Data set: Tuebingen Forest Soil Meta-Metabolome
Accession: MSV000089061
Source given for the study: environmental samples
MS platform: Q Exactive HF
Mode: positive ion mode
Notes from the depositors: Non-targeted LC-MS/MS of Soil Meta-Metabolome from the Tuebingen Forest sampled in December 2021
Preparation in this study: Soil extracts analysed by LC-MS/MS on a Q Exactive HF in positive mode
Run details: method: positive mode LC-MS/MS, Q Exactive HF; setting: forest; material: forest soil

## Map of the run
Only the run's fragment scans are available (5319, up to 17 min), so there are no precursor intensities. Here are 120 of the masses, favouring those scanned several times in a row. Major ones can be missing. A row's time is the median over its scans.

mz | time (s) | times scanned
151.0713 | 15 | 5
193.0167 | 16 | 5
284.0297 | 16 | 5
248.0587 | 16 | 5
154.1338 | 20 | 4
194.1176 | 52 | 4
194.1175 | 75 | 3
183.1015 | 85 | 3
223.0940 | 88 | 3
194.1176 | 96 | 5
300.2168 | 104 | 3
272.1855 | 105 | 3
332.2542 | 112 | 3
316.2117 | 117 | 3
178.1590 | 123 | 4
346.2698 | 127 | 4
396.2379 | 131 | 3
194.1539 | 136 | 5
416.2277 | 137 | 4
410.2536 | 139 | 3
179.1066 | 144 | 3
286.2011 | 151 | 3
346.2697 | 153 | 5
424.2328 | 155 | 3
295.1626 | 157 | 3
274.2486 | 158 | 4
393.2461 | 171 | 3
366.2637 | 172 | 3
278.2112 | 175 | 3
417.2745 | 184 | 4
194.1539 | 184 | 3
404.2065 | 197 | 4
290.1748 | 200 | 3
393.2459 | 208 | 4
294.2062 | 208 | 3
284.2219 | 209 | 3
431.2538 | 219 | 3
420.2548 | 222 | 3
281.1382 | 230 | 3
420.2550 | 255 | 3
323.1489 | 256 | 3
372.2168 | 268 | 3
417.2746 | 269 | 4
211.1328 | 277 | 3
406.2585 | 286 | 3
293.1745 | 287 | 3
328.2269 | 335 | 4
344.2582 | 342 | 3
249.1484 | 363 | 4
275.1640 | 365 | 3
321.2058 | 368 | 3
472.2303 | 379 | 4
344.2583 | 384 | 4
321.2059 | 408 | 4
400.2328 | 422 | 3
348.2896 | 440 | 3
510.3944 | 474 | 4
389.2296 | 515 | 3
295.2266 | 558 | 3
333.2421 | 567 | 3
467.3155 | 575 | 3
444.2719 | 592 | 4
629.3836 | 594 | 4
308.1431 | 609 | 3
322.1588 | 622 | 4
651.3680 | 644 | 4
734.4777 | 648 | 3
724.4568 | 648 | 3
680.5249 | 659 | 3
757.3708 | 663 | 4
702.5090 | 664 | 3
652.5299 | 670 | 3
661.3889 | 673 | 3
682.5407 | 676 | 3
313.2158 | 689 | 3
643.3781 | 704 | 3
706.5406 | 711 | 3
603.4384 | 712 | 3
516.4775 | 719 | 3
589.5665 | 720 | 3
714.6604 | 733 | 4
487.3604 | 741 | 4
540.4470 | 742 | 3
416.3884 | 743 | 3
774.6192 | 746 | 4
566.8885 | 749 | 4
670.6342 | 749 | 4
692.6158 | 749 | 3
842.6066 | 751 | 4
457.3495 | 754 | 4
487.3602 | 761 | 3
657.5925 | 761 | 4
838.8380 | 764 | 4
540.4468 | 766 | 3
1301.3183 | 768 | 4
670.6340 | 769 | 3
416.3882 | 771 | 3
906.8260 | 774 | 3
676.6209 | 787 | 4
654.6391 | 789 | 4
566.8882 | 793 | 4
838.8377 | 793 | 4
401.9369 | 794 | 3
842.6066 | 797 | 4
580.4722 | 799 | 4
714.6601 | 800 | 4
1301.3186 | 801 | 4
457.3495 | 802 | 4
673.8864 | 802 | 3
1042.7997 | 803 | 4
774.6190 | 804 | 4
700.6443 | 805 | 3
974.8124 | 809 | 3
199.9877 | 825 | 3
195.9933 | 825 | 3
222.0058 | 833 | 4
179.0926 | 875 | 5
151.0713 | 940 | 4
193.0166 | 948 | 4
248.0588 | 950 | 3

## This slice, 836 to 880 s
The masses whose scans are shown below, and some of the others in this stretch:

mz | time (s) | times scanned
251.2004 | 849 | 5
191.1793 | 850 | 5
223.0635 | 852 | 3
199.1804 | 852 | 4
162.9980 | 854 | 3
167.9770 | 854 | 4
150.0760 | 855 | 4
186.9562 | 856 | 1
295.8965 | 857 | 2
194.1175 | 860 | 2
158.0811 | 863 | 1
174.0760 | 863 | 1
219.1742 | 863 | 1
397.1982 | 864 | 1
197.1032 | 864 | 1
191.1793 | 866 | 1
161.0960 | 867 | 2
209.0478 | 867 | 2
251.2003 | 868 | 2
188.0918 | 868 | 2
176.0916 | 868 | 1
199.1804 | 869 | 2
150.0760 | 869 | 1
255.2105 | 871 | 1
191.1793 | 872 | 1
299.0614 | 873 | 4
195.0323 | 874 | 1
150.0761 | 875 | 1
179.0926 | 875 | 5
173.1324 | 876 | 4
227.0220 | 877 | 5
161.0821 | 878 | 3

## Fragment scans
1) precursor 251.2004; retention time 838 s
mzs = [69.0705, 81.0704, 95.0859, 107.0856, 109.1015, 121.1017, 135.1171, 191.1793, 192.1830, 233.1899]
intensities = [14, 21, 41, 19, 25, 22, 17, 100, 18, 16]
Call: C16H27O2+; most likely C16H26O2 as [M+H]+. No structure assigned. Confidence 0.95.
Peak assignments:
- 233.1899: C16H25O+ (loss of H2O)
- 191.1793: C14H23+ (loss of C2H4O2)
- 109.1015: C8H13+ (loss of C8H14O2)
- 107.0856: C8H11+ (loss of C8H16O2)
- 95.0859: C7H11+ (loss of C9H16O2)
- 81.0704: C6H9+ (loss of C10H18O2)
- 69.0705: C5H9+ (loss of C11H18O2)
Possible structures for C16H26O2 [M+H]+ (probability):
- 0.37 Sclareolide, CC1(C)CCCC2(C)C1CCC1(C)OC(=O)CC12
- 0.04 CC1CCC2C(C)(C)CCCC23CC(=O)OC13C
- 0.04 CC1CC2C(C)(C)CCCC2(C)C2CC(=O)OC12
- 0.03 CC1CCCC2(C)C1CCC(C)C21CCC(=O)O1
- 0.52 none of these

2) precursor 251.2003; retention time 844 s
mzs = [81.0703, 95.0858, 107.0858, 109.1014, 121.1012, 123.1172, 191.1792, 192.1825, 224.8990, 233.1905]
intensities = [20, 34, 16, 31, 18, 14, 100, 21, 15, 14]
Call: C16H27O2+; most likely C16H26O2 as [M+H]+. No structure assigned. Confidence 0.96.
Peak assignments:
- 233.1905: C16H25O+ (loss of H2O)
- 191.1792: C14H23+ (loss of C2H4O2)
- 109.1014: C8H13+ (loss of C8H14O2)
- 107.0858: C8H11+ (loss of C8H16O2)
- 95.0858: C7H11+ (loss of C9H16O2)
- 81.0703: C6H9+ (loss of C10H18O2)
Possible structures for C16H26O2 [M+H]+ (probability):
- 0.38 Sclareolide, CC1(C)CCCC2(C)C1CCC1(C)OC(=O)CC12
- 0.04 CC1CCC2C(C)(C)CCCC23CC(=O)OC13C
- 0.04 CC1CC2C(C)(C)CCCC2(C)C2CC(=O)OC12
- 0.03 CC1CCCC2(C)C1CCC(C)C21CCC(=O)O1
- 0.51 none of these

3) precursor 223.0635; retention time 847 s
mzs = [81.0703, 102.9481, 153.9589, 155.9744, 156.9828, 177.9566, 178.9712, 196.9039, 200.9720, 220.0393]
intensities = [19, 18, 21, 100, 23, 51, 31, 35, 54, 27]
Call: Fragments with one fitting formula: 81.0703 C6H9+. Formula: undetermined. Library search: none.

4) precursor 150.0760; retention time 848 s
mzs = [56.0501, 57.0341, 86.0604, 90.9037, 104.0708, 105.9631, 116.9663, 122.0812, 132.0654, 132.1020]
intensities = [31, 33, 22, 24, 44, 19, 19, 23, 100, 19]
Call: C5H12NO4+; most likely C5H11NO4 as [M+H]+. No structure assigned. Confidence 0.92.
Peak assignments:
- 132.0654: C5H10NO3+ (loss of H2O)
- 122.0812: C4H12NO3+ (loss of CO)
- 104.0708: C4H10NO2+ (loss of CH2O2)
- 86.0604: C4H8NO+ (loss of CH2O2 + H2O)
- 57.0341: C3H5O+ (loss of C2H7NO3)
- 56.0501: C3H6N+ (loss of C2H6O4)

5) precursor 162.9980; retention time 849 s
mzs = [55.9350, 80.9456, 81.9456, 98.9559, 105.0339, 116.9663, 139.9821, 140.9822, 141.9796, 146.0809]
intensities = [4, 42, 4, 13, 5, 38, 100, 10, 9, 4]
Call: Reads as inorganic or metal-containing ion. Confidence 0.80.

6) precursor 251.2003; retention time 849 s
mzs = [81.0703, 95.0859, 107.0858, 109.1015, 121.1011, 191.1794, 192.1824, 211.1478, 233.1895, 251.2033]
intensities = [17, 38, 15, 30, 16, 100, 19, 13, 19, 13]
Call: C16H27O2+; most likely C16H26O2 as [M+H]+. No structure assigned. Confidence 0.97.
Peak assignments:
- 251.2033: C16H27O2+ precursor
- 233.1895: C16H25O+ (loss of H2O)
- 191.1794: C14H23+ (loss of C2H4O2)
- 109.1015: C8H13+ (loss of C8H14O2)
- 107.0858: C8H11+ (loss of C8H16O2)
- 95.0859: C7H11+ (loss of C9H16O2)
- 81.0703: C6H9+ (loss of C10H18O2)
Possible structures for C16H26O2 [M+H]+ (probability):
- 0.38 Sclareolide, CC1(C)CCCC2(C)C1CCC1(C)OC(=O)CC12
- 0.04 CC1CCC2C(C)(C)CCCC23CC(=O)OC13C
- 0.04 CC1CC2C(C)(C)CCCC2(C)C2CC(=O)OC12
- 0.03 CC1CCCC2(C)C1CCC(C)C21CCC(=O)O1
- 0.51 none of these

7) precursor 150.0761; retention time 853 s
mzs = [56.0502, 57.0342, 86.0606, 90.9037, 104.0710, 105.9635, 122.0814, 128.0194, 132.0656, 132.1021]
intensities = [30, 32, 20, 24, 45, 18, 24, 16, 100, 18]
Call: C5H12NO4+; most likely C5H11NO4 as [M+H]+. No structure assigned. Confidence 0.91.
Peak assignments:
- 132.0656: C5H10NO3+ (loss of H2O)
- 122.0814: C4H12NO3+ (loss of CO)
- 104.0710: C4H10NO2+ (loss of CH2O2)
- 86.0606: C4H8NO+ (loss of CH2O2 + H2O)
- 57.0342: C3H5O+ (loss of C2H7NO3)
- 56.0502: C3H6N+ (loss of C2H6O4)

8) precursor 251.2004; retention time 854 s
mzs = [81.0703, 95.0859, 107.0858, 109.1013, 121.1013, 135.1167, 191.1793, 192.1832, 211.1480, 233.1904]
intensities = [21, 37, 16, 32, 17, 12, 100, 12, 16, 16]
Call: C16H27O2+; most likely C16H26O2 as [M+H]+. No structure assigned. Confidence 0.97.
Peak assignments:
- 233.1904: C16H25O+ (loss of H2O)
- 191.1793: C14H23+ (loss of C2H4O2)
- 109.1013: C8H13+ (loss of C8H14O2)
- 107.0858: C8H11+ (loss of C8H16O2)
- 95.0859: C7H11+ (loss of C9H16O2)
- 81.0703: C6H9+ (loss of C10H18O2)
Possible structures for C16H26O2 [M+H]+ (probability):
- 0.38 Sclareolide, CC1(C)CCCC2(C)C1CCC1(C)OC(=O)CC12
- 0.04 CC1CCC2C(C)(C)CCCC23CC(=O)OC13C
- 0.04 CC1CC2C(C)(C)CCCC2(C)C2CC(=O)OC12
- 0.03 CC1CCCC2(C)C1CCC(C)C21CCC(=O)O1
- 0.51 none of these

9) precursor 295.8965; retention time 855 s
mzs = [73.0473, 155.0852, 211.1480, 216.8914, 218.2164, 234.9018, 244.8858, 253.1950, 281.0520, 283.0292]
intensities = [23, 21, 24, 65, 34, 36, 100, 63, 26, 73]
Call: Reads as inorganic or metal-containing ion. This scan alone may not settle the call. Confidence 0.78.

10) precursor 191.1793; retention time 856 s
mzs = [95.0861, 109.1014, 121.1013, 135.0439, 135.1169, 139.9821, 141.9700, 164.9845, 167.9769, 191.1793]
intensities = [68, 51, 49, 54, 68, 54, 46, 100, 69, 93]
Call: Tentative composition C14H23+. This scan alone may not settle the call. Some main peaks are unassigned, so the spectrum may be mixed.

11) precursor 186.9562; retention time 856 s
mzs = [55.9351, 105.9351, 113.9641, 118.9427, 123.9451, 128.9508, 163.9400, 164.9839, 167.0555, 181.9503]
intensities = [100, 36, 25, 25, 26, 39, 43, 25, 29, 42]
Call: Reads as inorganic or metal-containing ion. Confidence 0.80.

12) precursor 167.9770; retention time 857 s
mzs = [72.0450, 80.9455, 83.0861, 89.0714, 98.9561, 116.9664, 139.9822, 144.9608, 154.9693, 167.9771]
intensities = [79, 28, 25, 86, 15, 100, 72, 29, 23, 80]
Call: Mass differences fit CO to 139.9822. Formula: undetermined. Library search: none.

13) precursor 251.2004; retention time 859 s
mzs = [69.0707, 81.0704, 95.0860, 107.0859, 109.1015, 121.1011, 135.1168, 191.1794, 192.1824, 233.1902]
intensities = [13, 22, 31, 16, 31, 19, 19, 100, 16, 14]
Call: C16H27O2+; most likely C16H26O2 as [M+H]+. No structure assigned. Confidence 0.97.
Peak assignments:
- 233.1902: C16H25O+ (loss of H2O)
- 191.1794: C14H23+ (loss of C2H4O2)
- 109.1015: C8H13+ (loss of C8H14O2)
- 107.0859: C8H11+ (loss of C8H16O2)
- 95.0860: C7H11+ (loss of C9H16O2)
- 81.0704: C6H9+ (loss of C10H18O2)
- 69.0707: C5H9+ (loss of C11H18O2)
Possible structures for C16H26O2 [M+H]+ (probability):
- 0.38 Sclareolide, CC1(C)CCCC2(C)C1CCC1(C)OC(=O)CC12
- 0.04 CC1CCC2C(C)(C)CCCC23CC(=O)OC13C
- 0.04 CC1CC2C(C)(C)CCCC2(C)C2CC(=O)OC12
- 0.03 CC1CCCC2(C)C1CCC(C)C21CCC(=O)O1
- 0.51 none of these

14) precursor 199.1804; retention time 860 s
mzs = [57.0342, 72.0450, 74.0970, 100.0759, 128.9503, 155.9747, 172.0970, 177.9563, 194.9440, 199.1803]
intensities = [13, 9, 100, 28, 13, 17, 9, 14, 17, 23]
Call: C11H23N2O+; most likely C11H22N2O as [M+H]+. No structure assigned. Confidence 0.92.
Peak assignments:
- 199.1803: C11H23N2O+ precursor
- 100.0759: C5H10NO+ (loss of C6H13N)
- 74.0970: C4H12N+ (loss of C7H11NO)
- 72.0450: C3H6NO+ (loss of C8H17N)
- 57.0342: C3H5O+ (loss of C8H18N2)
Possible structures for C11H22N2O [M+H]+ (probability):
- 0.45 3-cyclohexyl-1,1-diethylurea, CCN(CC)C(=O)NC1CCCCC1
- 0.55 none of these

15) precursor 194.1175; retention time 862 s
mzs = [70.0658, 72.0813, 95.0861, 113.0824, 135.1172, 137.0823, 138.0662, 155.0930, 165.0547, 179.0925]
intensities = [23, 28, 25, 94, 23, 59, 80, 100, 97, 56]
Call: Composition C11H16NO2+; not identified further. This scan alone may not settle the call.

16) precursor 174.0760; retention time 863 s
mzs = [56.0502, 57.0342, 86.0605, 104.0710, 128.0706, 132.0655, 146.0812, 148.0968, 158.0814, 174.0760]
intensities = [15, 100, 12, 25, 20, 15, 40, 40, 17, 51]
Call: Composition C7H12NO4+; not identified further. Confidence 0.98.
Peak assignments:
- 174.0760: C7H12NO4+ precursor
- 146.0812: C6H12NO3+ (loss of CO)
- 132.0655: C5H10NO3+ (loss of C2H2O)
- 128.0706: C6H10NO2+ (loss of CH2O2)
- 104.0710: C4H10NO2+ (loss of C3H2O2)
- 86.0605: C4H8NO+ (loss of C3H4O3)
- 57.0342: C3H5O+ (loss of C4H7NO3)
- 56.0502: C3H6N+ (loss of C4H6O4)
Possible structures for C7H11NO4 [M+H]+ (probability):
- 0.19 2-(2-oxobutanoylamino)propanoic acid, CCC(=O)C(=O)NC(C)C(=O)O
- 0.81 none of these

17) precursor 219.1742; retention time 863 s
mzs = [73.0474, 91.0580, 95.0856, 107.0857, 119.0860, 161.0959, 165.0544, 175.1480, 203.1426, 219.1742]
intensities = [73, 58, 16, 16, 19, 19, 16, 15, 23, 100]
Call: Composition C15H23O+; not identified further. Confidence 1.00.
Peak assignments:
- 219.1742: C15H23O+ precursor
- 203.1426: C14H19O+ (loss of CH4)
- 175.1480: C13H19+ (loss of C2H4O)
- 161.0959: C11H13O+ (loss of C4H10)
- 119.0860: C9H11+ (loss of C6H12O)
- 107.0857: C8H11+ (loss of C7H12O)
- 95.0856: C7H11+ (loss of C8H12O)

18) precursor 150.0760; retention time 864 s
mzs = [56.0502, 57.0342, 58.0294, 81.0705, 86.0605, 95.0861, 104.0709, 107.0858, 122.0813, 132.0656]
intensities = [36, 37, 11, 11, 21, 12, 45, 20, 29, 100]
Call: C5H12NO4+; most likely C5H11NO4 as [M+H]+. No structure assigned. Confidence 0.92.
Peak assignments:
- 132.0656: C5H10NO3+ (loss of H2O)
- 122.0813: C4H12NO3+ (loss of CO)
- 104.0709: C4H10NO2+ (loss of CH2O2)
- 86.0605: C4H8NO+ (loss of CH2O2 + H2O)
- 58.0294: C2H4NO+ (loss of C3H8O3)
- 57.0342: C3H5O+ (loss of C2H7NO3)
- 56.0502: C3H6N+ (loss of C2H6O4)

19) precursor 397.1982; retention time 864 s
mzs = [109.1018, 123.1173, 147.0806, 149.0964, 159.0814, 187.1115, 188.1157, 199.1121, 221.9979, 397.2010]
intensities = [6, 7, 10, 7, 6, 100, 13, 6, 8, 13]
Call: Tentative composition C22H30NaO5+. Confidence 0.58.
Peak assignments:
- 397.2010: C22H30NaO5+ precursor
- 199.1121: C14H15O+ (loss of C8H15NaO4)
- 187.1115: C13H15O+
- 159.0814: C11H11O+
- 147.0806: C10H11O+
- 109.1018: C8H13+

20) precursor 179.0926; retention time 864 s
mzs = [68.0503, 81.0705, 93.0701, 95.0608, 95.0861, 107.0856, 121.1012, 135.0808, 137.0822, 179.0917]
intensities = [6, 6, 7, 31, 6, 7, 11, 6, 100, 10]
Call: C8H11N4O+; most likely C8H10N4O as [M+H]+. No structure assigned. Confidence 0.85.
Peak assignments:
- 179.0917: C8H11N4O+ precursor
- 137.0822: C6H9N4+ (loss of C2H2O)
- 95.0608: C5H7N2+ (loss of C3H4N2O)
- 81.0705: C6H9+ (loss of C2H2N4O)
- 68.0503: C4H6N+ (loss of C4H5N3O)

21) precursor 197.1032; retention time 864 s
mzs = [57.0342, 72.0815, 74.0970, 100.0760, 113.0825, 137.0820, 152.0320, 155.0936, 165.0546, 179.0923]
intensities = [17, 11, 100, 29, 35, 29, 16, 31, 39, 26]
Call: C8H13N4O2+; most likely C8H12N4O2 as [M+H]+. No structure assigned. Confidence 0.81.
Peak assignments:
- 179.0923: C8H11N4O+ (loss of H2O)
- 155.0936: C6H11N4O+ (loss of C2H2O)
- 137.0820: C6H9N4+ (loss of C2H4O2)
- 113.0825: C4H9N4+ (loss of C4H4O2)
- 100.0760: C5H10NO+ (loss of C3H3N3O)
- 72.0815: C4H10N+ (loss of C4H3N3O2)
- 57.0342: C3H5O+ (loss of C5H8N4O)

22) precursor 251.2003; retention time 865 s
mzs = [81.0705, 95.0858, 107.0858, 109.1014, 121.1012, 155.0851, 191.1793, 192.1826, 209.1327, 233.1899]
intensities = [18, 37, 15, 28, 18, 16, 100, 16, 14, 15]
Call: C16H27O2+; most likely C16H26O2 as [M+H]+. No structure assigned. Confidence 0.96.
Peak assignments:
- 233.1899: C16H25O+ (loss of H2O)
- 191.1793: C14H23+ (loss of C2H4O2)
- 109.1014: C8H13+ (loss of C8H14O2)
- 107.0858: C8H11+ (loss of C8H16O2)
- 95.0858: C7H11+ (loss of C9H16O2)
- 81.0705: C6H9+ (loss of C10H18O2)
Possible structures for C16H26O2 [M+H]+ (probability):
- 0.37 Sclareolide, CC1(C)CCCC2(C)C1CCC1(C)OC(=O)CC12
- 0.04 CC1CCC2C(C)(C)CCCC23CC(=O)OC13C
- 0.04 CC1CC2C(C)(C)CCCC2(C)C2CC(=O)OC12
- 0.03 CC1CCCC2(C)C1CCC(C)C21CCC(=O)O1
- 0.52 none of these

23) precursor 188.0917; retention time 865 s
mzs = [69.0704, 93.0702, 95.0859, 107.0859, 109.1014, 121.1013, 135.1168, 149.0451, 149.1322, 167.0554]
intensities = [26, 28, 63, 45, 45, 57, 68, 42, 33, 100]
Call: Tentative composition C8H14NO4+. This scan alone may not settle the call. Some main peaks are unassigned, so the spectrum may be mixed.

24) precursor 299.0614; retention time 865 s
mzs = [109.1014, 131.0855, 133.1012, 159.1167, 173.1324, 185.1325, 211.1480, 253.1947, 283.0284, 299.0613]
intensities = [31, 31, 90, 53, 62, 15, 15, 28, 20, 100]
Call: Formula: undetermined. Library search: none.

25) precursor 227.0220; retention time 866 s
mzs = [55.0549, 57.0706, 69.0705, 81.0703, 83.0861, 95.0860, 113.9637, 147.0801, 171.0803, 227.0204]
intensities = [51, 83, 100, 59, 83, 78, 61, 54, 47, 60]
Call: Formula: undetermined. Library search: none.

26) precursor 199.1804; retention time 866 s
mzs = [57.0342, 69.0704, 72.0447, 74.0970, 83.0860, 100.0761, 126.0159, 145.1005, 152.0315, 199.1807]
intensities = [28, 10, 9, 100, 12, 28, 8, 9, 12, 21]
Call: C11H23N2O+; most likely C11H22N2O as [M+H]+. No structure assigned. Confidence 0.95.
Peak assignments:
- 199.1807: C11H23N2O+ precursor
- 100.0761: C5H10NO+ (loss of C6H13N)
- 83.0860: C6H11+ (loss of C5H12N2O)
- 74.0970: C4H12N+ (loss of C7H11NO)
- 72.0447: C3H6NO+ (loss of C8H17N)
- 69.0704: C5H9+ (loss of C6H14N2O)
- 57.0342: C3H5O+ (loss of C8H18N2)
Possible structures for C11H22N2O [M+H]+ (probability):
- 0.29 3-cyclohexyl-1,1-diethylurea, CCN(CC)C(=O)NC1CCCCC1
- 0.71 none of these

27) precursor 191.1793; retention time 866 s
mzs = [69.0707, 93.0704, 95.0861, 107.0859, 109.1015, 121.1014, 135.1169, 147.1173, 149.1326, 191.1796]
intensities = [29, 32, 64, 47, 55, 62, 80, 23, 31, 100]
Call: Composition C14H23+; not identified further. Confidence 1.00.
Peak assignments:
- 191.1796: C14H23+ precursor
- 149.1326: C11H17+ (loss of C3H6)
- 109.1015: C8H13+ (loss of C6H10)
- 107.0859: C8H11+ (loss of C6H12)
- 95.0861: C7H11+ (loss of C7H12)
- 93.0704: C7H9+ (loss of C7H14)
- 69.0707: C5H9+ (loss of C9H14)

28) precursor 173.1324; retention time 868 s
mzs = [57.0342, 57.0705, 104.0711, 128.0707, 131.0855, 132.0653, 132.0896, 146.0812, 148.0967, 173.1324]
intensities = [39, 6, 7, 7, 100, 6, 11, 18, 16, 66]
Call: Composition C13H17+; not identified further. May be an in-source fragment. Confidence 0.97.
Peak assignments:
- 57.0705: C4H9+ (loss of C9H8)

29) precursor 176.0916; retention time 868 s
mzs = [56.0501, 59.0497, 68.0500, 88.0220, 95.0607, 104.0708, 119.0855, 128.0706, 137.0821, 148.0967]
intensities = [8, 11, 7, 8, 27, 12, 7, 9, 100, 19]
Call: Composition C7H14NO4+; not identified further. Another ion of the same compound would help confirm this.

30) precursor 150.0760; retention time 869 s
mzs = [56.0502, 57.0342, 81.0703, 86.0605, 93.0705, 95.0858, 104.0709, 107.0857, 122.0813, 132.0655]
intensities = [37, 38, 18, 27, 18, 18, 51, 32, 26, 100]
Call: C5H12NO4+; most likely C5H11NO4 as [M+H]+. No structure assigned. Confidence 0.93.
Peak assignments:
- 132.0655: C5H10NO3+ (loss of H2O)
- 122.0813: C4H12NO3+ (loss of CO)
- 104.0709: C4H10NO2+ (loss of CH2O2)
- 86.0605: C4H8NO+ (loss of CH2O2 + H2O)
- 57.0342: C3H5O+ (loss of C2H7NO3)
- 56.0502: C3H6N+ (loss of C2H6O4)

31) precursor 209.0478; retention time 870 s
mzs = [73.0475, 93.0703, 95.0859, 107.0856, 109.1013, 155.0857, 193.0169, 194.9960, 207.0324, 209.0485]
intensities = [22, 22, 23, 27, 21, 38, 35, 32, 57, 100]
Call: Reads as siloxane background ion. This scan alone may not settle the call. Confidence 0.93.

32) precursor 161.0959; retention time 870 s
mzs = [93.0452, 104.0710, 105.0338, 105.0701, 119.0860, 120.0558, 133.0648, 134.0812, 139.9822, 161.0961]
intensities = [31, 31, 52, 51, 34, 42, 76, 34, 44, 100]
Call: Mass differences fit C2H4 to 133.0648, C2H2O to 119.0860, C4H8 to 105.0338. Fragments with one fitting formula: 120.0558 C6H6N3+, 119.0860 C9H11+, 105.0701 C8H9+, 93.0452 C5H5N2+. Formula: undetermined. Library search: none.

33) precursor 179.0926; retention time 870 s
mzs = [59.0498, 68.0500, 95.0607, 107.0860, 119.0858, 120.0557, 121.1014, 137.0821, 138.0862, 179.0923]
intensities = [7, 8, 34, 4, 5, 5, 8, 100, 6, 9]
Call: Composition C8H11N4O+; not identified further. Confidence 1.00.
Peak assignments:
- 179.0923: C8H11N4O+ precursor
- 137.0821: C6H9N4+ (loss of C2H2O)
- 120.0557: C6H6N3+ (loss of C2H5NO)
- 95.0607: C5H7N2+ (loss of C3H4N2O)
- 68.0500: C4H6N+ (loss of C4H5N3O)
- 59.0498: C3H7O+ (loss of C5H4N4)

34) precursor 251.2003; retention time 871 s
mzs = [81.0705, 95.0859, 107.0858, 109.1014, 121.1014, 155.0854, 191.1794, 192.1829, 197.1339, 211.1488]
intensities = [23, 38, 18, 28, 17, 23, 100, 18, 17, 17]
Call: C16H27O2+; most likely C16H26O2 as [M+H]+. No structure assigned. Confidence 0.96.
Peak assignments:
- 191.1794: C14H23+ (loss of C2H4O2)
- 109.1014: C8H13+ (loss of C8H14O2)
- 107.0858: C8H11+ (loss of C8H16O2)
- 95.0859: C7H11+ (loss of C9H16O2)
- 81.0705: C6H9+ (loss of C10H18O2)
Possible structures for C16H26O2 [M+H]+ (probability):
- 0.37 Sclareolide, CC1(C)CCCC2(C)C1CCC1(C)OC(=O)CC12
- 0.04 CC1CCC2C(C)(C)CCCC23CC(=O)OC13C
- 0.04 CC1CC2C(C)(C)CCCC2(C)C2CC(=O)OC12
- 0.03 CC1CCCC2(C)C1CCC(C)C21CCC(=O)O1
- 0.52 none of these

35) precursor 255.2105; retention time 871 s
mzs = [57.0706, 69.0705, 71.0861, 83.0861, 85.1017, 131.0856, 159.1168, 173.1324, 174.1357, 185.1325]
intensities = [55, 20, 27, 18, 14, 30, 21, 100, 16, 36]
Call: Composition C19H27+; not identified further. Confidence 1.00.
Peak assignments:
- 185.1325: C14H17+ (loss of C5H10)
- 85.1017: C6H13+ (loss of C13H14)
- 83.0861: C6H11+ (loss of C13H16)
- 71.0861: C5H11+ (loss of C14H16)
- 69.0705: C5H9+ (loss of C14H18)
- 57.0706: C4H9+ (loss of C15H18)

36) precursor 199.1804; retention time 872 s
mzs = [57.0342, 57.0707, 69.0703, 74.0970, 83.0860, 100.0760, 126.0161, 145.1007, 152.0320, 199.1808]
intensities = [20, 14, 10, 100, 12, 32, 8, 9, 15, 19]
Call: C11H23N2O+; most likely C11H22N2O as [M+H]+. No structure assigned. Confidence 0.95. Class: Organic carbonic acids and derivatives.
Peak assignments:
- 199.1808: C11H23N2O+ precursor
- 100.0760: C5H10NO+ (loss of C6H13N)
- 83.0860: C6H11+ (loss of C5H12N2O)
- 74.0970: C4H12N+ (loss of C7H11NO)
- 69.0703: C5H9+ (loss of C6H14N2O)
- 57.0707: C4H9+ (loss of C7H14N2O)
- 57.0342: C3H5O+ (loss of C8H18N2)
Possible structures for C11H22N2O [M+H]+ (probability):
- 0.29 3-cyclohexyl-1,1-diethylurea, CCN(CC)C(=O)NC1CCCCC1
- 0.71 none of these

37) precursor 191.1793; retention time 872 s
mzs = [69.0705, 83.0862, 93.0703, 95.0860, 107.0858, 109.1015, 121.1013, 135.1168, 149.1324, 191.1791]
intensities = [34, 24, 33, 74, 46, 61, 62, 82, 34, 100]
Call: Composition C14H23+; not identified further. Confidence 1.00.
Peak assignments:
- 191.1791: C14H23+ precursor
- 149.1324: C11H17+ (loss of C3H6)
- 109.1015: C8H13+ (loss of C6H10)
- 107.0858: C8H11+ (loss of C6H12)
- 95.0860: C7H11+ (loss of C7H12)
- 93.0703: C7H9+ (loss of C7H14)
- 83.0862: C6H11+ (loss of C8H12)
- 69.0705: C5H9+ (loss of C9H14)

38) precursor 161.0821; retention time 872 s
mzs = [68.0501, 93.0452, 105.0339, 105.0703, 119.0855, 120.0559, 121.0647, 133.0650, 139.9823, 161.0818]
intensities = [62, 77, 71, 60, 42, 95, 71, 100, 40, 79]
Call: Tentative composition C8H9N4+.

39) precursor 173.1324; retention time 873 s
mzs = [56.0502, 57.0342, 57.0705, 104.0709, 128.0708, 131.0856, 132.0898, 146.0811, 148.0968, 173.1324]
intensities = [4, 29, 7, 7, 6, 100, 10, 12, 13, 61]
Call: Composition C13H17+; not identified further. May be an in-source fragment. Confidence 0.97.
Peak assignments:
- 57.0705: C4H9+ (loss of C9H8)

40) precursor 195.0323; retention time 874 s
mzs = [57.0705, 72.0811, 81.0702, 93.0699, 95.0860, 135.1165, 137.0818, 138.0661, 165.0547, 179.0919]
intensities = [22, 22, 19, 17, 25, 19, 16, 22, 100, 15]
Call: Formula: undetermined. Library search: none.

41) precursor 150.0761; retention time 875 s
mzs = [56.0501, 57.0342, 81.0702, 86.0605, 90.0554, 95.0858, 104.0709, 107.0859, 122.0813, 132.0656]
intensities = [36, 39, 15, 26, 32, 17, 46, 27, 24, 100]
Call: C5H12NO4+; most likely C5H11NO4 as [M+H]+. No structure assigned. Confidence 0.92.
Peak assignments:
- 132.0656: C5H10NO3+ (loss of H2O)
- 122.0813: C4H12NO3+ (loss of CO)
- 104.0709: C4H10NO2+ (loss of CH2O2)
- 90.0554: C3H8NO2+ (loss of C2H4O2)
- 86.0605: C4H8NO+ (loss of CH2O2 + H2O)
- 57.0342: C3H5O+ (loss of C2H7NO3)
- 56.0501: C3H6N+ (loss of C2H6O4)

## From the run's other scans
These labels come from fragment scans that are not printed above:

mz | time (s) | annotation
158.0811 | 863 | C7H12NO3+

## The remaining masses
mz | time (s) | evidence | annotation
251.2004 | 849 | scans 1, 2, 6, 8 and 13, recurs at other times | probably C16H26O2 [M+H]+ (perhaps background, or a peak's tail)
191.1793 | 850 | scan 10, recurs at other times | tentatively C14H23+ (the spectrum may be mixed) (perhaps background, or a peak's tail)
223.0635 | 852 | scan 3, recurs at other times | unknown (perhaps background, or a peak's tail)
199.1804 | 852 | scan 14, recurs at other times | probably C11H22N2O [M+H]+ (perhaps background, or a peak's tail)
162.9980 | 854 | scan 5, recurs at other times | probably an inorganic or metal-containing ion (perhaps background, or a peak's tail)
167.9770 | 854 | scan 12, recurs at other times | unknown (perhaps background, or a peak's tail)
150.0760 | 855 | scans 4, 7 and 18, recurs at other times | probably C5H11NO4 [M+H]+ (perhaps background, or a peak's tail)
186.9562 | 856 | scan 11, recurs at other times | probably an inorganic or metal-containing ion (perhaps background, or a peak's tail)
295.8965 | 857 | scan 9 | probably an inorganic or metal-containing ion
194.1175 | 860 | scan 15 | probably C11H16NO2+
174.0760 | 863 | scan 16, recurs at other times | C7H12NO4+ (perhaps background, or a peak's tail)
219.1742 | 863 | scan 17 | C15H23O+
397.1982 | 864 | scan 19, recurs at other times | tentatively C22H30NaO5+ (perhaps background, or a peak's tail)
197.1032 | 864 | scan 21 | probably C8H12N4O2 [M+H]+
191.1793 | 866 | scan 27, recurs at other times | C14H23+ (perhaps background, or a peak's tail)
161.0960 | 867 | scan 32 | unknown
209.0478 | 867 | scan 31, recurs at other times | probably a siloxane background ion (perhaps background, or a peak's tail)
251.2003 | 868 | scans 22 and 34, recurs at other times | probably C16H26O2 [M+H]+ (perhaps background, or a peak's tail)
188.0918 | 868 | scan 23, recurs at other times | tentatively C8H14NO4+ (the spectrum may be mixed) (perhaps background, or a peak's tail)
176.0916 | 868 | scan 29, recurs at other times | probably C7H14NO4+ (perhaps background, or a peak's tail)
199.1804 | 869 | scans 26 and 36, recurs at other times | probably C11H22N2O [M+H]+ (perhaps background, or a peak's tail)
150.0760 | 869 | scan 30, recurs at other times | probably C5H11NO4 [M+H]+ (perhaps background, or a peak's tail)
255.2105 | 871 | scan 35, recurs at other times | C19H27+ (perhaps background, or a peak's tail)
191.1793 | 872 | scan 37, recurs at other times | C14H23+ (perhaps background, or a peak's tail)
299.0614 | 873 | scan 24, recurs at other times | unknown (perhaps background, or a peak's tail)
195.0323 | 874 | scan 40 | unknown
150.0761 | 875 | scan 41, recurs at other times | probably C5H11NO4 [M+H]+ (perhaps background, or a peak's tail)
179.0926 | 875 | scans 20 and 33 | probably C8H10N4O [M+H]+
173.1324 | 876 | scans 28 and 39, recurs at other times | C13H17+ (perhaps background, or a peak's tail)
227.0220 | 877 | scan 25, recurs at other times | unknown (perhaps background, or a peak's tail)
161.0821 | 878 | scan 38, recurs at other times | tentatively C8H9N4+ (perhaps background, or a peak's tail)